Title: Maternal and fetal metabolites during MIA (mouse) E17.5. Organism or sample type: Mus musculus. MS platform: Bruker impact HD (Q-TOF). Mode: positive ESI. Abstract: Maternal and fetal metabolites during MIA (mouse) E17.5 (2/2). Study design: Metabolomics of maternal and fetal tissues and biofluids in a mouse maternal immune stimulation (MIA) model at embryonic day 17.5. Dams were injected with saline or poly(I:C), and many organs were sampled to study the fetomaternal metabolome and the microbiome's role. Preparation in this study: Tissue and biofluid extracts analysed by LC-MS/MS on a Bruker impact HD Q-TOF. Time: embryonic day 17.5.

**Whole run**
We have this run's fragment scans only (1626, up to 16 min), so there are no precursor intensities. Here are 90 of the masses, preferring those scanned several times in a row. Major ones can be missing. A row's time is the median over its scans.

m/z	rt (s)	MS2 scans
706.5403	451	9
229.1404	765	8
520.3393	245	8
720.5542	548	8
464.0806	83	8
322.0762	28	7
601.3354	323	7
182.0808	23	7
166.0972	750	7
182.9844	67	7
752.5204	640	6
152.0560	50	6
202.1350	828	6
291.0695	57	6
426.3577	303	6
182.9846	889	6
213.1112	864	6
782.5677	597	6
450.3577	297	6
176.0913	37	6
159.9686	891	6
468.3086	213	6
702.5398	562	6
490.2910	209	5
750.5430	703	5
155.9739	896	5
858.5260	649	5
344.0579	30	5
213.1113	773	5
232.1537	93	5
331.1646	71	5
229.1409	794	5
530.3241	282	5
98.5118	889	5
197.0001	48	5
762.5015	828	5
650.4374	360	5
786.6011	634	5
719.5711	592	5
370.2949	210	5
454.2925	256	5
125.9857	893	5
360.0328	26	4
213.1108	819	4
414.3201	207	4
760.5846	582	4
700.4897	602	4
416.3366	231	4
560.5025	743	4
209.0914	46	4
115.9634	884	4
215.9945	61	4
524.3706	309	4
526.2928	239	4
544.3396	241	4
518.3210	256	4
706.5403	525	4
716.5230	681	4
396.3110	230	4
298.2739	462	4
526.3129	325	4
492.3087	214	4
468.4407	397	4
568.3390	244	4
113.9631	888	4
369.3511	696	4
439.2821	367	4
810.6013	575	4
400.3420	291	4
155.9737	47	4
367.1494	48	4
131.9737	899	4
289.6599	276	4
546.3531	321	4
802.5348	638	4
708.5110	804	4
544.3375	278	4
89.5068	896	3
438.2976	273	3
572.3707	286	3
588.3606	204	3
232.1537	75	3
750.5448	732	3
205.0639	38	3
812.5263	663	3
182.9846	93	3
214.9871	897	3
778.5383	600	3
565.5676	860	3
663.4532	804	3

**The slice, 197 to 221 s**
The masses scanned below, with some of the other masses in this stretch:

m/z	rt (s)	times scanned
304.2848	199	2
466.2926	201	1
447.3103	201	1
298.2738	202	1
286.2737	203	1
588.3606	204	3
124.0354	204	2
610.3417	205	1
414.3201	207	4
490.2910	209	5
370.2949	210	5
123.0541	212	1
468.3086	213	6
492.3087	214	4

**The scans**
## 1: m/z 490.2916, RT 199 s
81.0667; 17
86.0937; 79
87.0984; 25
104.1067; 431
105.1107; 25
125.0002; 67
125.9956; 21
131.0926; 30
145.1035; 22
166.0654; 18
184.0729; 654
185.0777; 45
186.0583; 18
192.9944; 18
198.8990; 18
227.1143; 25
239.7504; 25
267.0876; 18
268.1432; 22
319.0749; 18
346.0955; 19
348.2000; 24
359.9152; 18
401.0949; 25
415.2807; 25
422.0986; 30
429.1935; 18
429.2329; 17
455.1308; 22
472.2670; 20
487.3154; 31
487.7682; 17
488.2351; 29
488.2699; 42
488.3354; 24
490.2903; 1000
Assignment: LPC 16:3, C24H44NO7P, [M+H]+; lysophosphatidylcholine by its class-specific fragments.
Assigned peaks: 104.1067 C5H14NO+ | 125.0002 C2H6O4P+ | 184.0729 C5H15NO4P+ | 490.2903 C24H45NO7P+ precursor

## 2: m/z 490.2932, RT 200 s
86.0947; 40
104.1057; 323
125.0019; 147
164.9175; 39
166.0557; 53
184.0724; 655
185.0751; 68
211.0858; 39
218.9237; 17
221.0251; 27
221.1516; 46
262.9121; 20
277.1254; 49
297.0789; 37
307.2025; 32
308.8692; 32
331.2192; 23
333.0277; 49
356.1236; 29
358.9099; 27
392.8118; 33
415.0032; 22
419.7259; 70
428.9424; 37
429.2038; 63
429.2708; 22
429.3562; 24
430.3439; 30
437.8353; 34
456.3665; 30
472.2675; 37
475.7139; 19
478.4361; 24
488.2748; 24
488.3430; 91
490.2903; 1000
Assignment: LPC 16:3, C24H44NO7P, [M+H]+; lysophosphatidylcholine by its class-specific fragments.
Assigned peaks: 184.0724 C5H15NO4P+ | 307.2025 C15H32O4P+ | 490.2903 C24H45NO7P+ precursor

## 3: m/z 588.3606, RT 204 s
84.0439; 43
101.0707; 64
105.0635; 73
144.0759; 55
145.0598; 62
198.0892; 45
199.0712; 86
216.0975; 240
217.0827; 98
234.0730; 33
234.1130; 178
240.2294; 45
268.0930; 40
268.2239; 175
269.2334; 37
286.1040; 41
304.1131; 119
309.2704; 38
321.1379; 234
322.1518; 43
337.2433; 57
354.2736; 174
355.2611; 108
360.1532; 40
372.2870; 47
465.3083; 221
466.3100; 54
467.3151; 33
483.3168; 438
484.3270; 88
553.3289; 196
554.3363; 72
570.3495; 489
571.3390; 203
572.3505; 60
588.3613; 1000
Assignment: Likely formula C27H49N5O9 ([M+H]+, ion C27H50N5O9+).
Assigned peaks: 84.0439 C4H6NO+ | 101.0707 C4H9N2O+ | 144.0759 C5H10N3O2+ | 145.0598 C5H9N2O3+ | 199.0712 C8H11N2O4+ | 216.0975 C8H14N3O4+ | 234.1130 C13H16NO3+ | 268.0930 C11H14N3O5+ | 269.2334 C14H29N4O+ | 337.2433 C14H33N4O5+ | 354.2736 C19H36N3O3+ | 355.2611 C24H35O2+ | 465.3083 C24H41N4O5+ | 483.3168 C24H43N4O6+ | 570.3495 C27H48N5O8+ (loss of H2O) | 588.3613 C27H50N5O9+ precursor
Ranked candidates for C27H49N5O9 [M+H]+: CCCCCCCCCCCCCC(=O)NCC(=O)NC(CO)C(=O)NC(CCC(N)=O)C(=O)NC(CO)C(=O)O (in silico), p=10% | not listed, p=90%

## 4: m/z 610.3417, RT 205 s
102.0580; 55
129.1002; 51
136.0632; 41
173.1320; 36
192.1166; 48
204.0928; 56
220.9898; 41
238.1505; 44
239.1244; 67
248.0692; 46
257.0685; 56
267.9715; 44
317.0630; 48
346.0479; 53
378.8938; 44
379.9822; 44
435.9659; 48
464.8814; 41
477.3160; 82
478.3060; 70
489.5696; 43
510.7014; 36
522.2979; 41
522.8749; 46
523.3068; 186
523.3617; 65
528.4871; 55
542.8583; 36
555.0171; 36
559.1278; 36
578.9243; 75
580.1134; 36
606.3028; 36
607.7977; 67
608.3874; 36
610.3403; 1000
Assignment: Comes out with scan 3, and together they fit one molecule, C27H49N5O9, as [M+H]+ there and [M+Na]+ here. So this ion is probably C27H49N5NaO9+.

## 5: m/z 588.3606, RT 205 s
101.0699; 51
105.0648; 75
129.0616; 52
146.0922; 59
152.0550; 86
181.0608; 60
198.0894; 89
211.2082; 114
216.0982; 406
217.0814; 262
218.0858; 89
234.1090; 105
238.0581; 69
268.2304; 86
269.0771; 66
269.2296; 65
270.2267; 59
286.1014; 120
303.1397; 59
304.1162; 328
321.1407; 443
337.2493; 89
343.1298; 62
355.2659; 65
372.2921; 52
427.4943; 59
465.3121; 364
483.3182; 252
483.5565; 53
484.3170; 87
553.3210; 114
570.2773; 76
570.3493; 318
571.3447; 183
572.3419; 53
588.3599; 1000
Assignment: Likely formula C27H49N5O9 ([M+H]+, ion C27H50N5O9+).
Assigned peaks: 101.0699 C4H9N2O+ | 105.0648 C3H9N2O2+ | 146.0922 C5H12N3O2+ | 152.0550 C4H10NO5+ | 181.0608 C8H9N2O3+ | 198.0894 C11H10N4+• | 216.0982 C8H14N3O4+ | 217.0814 C8H13N2O5+ | 238.0581 C10H10N2O5+• | 269.0771 C11H13N2O6+ | 270.2267 C13H28N5O+ | 286.1014 C11H16N3O6+ | 303.1397 C9H23N2O9+ | 304.1162 C16H18NO5+ | 321.1407 C11H21N4O7+ | 337.2493 C19H33N2O3+ | 483.3182 C24H43N4O6+ | 553.3210 C27H45N4O8+ (loss of H2O + NH3) | 570.3493 C27H48N5O8+ (loss of H2O) | 572.3419 C27H48N4O9+• | 588.3599 C27H50N5O9+ precursor
Ranked candidates for C27H49N5O9 [M+H]+: CCCCCCCCCCCCCC(=O)NCC(=O)NC(CO)C(=O)NC(CCC(N)=O)C(=O)NC(CO)C(=O)O (in silico), p=10% | not listed, p=90%

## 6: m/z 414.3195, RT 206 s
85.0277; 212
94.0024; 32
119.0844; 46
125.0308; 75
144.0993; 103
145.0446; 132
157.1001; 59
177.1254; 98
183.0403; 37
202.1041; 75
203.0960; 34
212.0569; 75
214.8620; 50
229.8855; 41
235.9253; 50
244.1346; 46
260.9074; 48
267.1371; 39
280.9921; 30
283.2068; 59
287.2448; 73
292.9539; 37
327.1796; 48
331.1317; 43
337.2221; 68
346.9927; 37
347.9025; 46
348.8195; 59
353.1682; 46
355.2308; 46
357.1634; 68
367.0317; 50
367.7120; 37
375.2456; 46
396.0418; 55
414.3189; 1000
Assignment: Small ions: 157.1001 C12H13+, 119.0844 C9H11+, 85.0277 C4H5O2+. No confident formula. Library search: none.

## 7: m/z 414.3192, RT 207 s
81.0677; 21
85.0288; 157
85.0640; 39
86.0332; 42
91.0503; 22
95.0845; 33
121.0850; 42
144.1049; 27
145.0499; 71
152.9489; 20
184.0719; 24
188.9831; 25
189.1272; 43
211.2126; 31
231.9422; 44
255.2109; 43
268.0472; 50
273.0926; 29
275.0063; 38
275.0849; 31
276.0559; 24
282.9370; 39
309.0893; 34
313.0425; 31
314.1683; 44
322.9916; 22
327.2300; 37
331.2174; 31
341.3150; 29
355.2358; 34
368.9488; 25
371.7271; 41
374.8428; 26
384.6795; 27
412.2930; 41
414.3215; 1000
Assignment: Small ions: 121.0850 C5H13O3+, 95.0845 C7H11+, 85.0288 C4H5O2+. No confident formula. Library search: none.

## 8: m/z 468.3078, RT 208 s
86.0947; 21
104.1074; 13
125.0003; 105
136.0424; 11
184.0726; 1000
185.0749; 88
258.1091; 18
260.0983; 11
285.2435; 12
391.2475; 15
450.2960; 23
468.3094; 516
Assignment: Composition C22H47NO7P+; not identified further.
Assigned peaks: 125.0003 C2H6O4P+ | 184.0726 C5H15NO4P+ | 468.3094 C22H47NO7P+ precursor

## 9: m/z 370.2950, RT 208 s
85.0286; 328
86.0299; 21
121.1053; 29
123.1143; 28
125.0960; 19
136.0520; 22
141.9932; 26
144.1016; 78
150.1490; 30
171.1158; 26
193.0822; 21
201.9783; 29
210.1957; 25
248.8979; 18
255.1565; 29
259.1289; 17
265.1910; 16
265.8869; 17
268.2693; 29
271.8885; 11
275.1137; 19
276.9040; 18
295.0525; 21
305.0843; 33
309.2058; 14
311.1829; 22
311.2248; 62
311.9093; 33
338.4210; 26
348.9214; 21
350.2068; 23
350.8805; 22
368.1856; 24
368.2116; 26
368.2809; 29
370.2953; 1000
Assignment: Composition C21H40NO4+; not identified further.
Assigned peaks: 85.0286 C4H5O2+ | 125.0960 C8H13O+ | 144.1016 C7H14NO2+ | 171.1158 C13H15+ | 370.2953 C21H40NO4+ precursor

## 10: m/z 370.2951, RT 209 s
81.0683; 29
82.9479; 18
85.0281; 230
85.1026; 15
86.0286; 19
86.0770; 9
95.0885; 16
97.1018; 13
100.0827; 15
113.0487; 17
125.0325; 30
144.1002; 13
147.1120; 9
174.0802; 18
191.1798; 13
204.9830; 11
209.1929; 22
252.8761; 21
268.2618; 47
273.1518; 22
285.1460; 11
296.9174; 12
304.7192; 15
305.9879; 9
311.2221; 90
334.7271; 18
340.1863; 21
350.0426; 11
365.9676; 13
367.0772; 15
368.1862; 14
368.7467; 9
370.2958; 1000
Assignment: [M+H]+ of CAR 14:1, C21H39NO4 (rule-based lipid annotation). Double-bond position and branching are not determined.
Assigned peaks: 85.0281 C4H5O2+ | 97.1018 C7H13+ | 191.1798 C14H23+ | 268.2618 C17H34NO+ | 311.2221 C18H31O4+ (loss of C3H9N) | 370.2958 C21H40NO4+ precursor

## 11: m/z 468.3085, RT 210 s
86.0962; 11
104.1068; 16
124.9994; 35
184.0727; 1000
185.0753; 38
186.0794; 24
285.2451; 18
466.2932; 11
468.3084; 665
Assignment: Composition C22H47NO7P+; not identified further. Class: Glycerophospholipids.
Assigned peaks: 184.0727 C5H15NO4P+ | 468.3084 C22H47NO7P+ precursor

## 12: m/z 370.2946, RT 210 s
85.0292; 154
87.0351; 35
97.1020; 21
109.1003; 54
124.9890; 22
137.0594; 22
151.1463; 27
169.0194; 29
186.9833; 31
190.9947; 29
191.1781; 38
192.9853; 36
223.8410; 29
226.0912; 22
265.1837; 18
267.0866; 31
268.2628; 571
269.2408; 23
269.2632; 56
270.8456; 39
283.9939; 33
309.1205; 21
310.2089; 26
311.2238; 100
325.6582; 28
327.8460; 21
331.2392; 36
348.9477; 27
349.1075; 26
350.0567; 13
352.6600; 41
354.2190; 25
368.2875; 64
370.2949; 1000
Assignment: Ion formula probably C21H40NO4+.
Assigned peaks: 85.0292 C4H5O2+ | 109.1003 C8H13+ | 191.1781 C14H23+ | 268.2628 C17H34NO+ | 370.2949 C21H40NO4+ precursor

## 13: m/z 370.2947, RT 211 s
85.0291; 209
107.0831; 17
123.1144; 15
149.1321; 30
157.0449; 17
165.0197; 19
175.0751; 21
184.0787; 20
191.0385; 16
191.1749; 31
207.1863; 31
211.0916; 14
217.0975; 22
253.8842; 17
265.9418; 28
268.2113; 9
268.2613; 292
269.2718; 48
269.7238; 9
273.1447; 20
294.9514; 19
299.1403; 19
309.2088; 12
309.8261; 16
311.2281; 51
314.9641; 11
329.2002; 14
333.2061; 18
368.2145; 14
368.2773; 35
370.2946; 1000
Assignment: Composition C21H40NO4+; not identified further. A better scan would help confirm this.

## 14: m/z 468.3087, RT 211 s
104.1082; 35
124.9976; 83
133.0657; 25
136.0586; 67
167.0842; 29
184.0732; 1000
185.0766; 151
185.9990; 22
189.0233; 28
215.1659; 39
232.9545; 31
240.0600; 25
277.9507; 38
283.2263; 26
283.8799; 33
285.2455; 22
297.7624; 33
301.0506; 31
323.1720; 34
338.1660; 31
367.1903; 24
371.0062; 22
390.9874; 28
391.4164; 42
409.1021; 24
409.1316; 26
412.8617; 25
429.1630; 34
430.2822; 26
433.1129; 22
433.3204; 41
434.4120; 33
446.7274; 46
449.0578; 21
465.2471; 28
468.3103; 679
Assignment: Level 3: LPC 14:0 | C22H46NO7P | [M+H]+.
Assigned peaks: 184.0732 C5H15NO4P+ | 468.3103 C22H47NO7P+ precursor

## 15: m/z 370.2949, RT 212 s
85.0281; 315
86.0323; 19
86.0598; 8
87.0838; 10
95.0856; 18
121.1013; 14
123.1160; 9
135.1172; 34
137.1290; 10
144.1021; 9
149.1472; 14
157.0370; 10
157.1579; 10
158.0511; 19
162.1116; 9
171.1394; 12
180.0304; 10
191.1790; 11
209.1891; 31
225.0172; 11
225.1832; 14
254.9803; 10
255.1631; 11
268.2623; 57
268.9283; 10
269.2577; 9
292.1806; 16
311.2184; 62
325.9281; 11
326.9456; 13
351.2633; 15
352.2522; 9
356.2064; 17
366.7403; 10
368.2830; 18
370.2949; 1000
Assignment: Level 3: CAR 14:1 | C21H39NO4 | [M+H]+.
Assigned peaks: 85.0281 C4H5O2+ | 95.0856 C7H11+ | 121.1013 C9H13+ | 135.1172 C10H15+ | 209.1891 C14H25O+ | 225.1832 C14H25O2+ | 268.2623 C17H34NO+ | 370.2949 C21H40NO4+ precursor

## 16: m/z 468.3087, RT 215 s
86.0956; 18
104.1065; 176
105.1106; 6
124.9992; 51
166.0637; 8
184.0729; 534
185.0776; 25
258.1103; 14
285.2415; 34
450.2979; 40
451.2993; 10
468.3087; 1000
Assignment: [M+H]+ of LPC 14:0, C22H46NO7P (rule-based lipid annotation).
Assigned peaks: 104.1065 C5H14NO+ | 124.9992 C2H6O4P+ | 184.0729 C5H15NO4P+ | 285.2415 C17H33O3+ | 450.2979 C22H45NO6P+ (loss of H2O) | 468.3087 C22H47NO7P+ precursor

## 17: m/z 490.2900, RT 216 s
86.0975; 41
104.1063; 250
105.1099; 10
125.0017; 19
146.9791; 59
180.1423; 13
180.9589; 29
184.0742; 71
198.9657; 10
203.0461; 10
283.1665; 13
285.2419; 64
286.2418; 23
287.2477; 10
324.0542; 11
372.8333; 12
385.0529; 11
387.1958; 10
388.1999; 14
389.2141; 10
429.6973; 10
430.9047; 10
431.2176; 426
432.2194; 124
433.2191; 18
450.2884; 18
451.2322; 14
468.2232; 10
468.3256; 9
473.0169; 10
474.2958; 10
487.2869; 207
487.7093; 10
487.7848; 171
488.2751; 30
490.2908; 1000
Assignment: Elutes with scan 14, and together they fit one molecule, C22H46NO7P, as [M+H]+ there and [M+Na]+ here. [M+Na]+ of LPC 14:0, C22H46NO7P.
Assigned peaks: 104.1063 C5H14NO+ | 285.2419 C17H33O3+ | 431.2176 C19H37NaO7P+ (loss of C3H9N) | 490.2908 C22H46NNaO7P+ precursor

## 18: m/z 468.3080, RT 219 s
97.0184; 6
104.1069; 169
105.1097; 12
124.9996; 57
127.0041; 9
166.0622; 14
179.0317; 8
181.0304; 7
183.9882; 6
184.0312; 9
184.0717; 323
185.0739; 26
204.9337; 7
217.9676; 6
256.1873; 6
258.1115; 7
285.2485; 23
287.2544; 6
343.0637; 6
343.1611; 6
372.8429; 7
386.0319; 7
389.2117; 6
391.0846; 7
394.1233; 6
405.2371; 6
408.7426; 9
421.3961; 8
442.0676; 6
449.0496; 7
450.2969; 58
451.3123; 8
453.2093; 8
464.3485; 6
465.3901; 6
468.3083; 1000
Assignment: lysophosphatidylcholine; LPC 14:0; C22H46NO7P; [M+H]+.
Assigned peaks: 104.1069 C5H14NO+ | 124.9996 C2H6O4P+ | 166.0622 C5H13NO3P+ | 450.2969 C22H45NO6P+ (loss of H2O) | 468.3083 C22H47NO7P+ precursor

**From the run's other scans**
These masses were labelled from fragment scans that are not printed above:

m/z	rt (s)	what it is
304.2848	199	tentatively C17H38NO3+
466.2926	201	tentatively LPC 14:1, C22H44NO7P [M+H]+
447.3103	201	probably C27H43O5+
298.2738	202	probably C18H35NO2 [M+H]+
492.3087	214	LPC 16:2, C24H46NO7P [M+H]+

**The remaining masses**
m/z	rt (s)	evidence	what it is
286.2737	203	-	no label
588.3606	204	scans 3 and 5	probably C27H49N5O9 [M+H]+
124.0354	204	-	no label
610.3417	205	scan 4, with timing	probably [M+Na]+ of the molecule that gives 588.3606 (C27H49N5O9)
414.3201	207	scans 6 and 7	no label
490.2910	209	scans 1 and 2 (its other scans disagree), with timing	LPC 16:3, C24H44NO7P [M+H]+, though it may just be [M+Na]+ of the molecule that gives 468.3086 (LPC 14:0)
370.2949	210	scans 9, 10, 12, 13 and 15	CAR 14:1, C21H39NO4 [M+H]+
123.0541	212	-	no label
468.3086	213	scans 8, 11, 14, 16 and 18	LPC 14:0, C22H46NO7P [M+H]+

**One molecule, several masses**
- At 204 s, 2 masses probably come from one molecule, C27H49N5O9: 588.3606 [M+H]+ and 610.3417 [M+Na]+.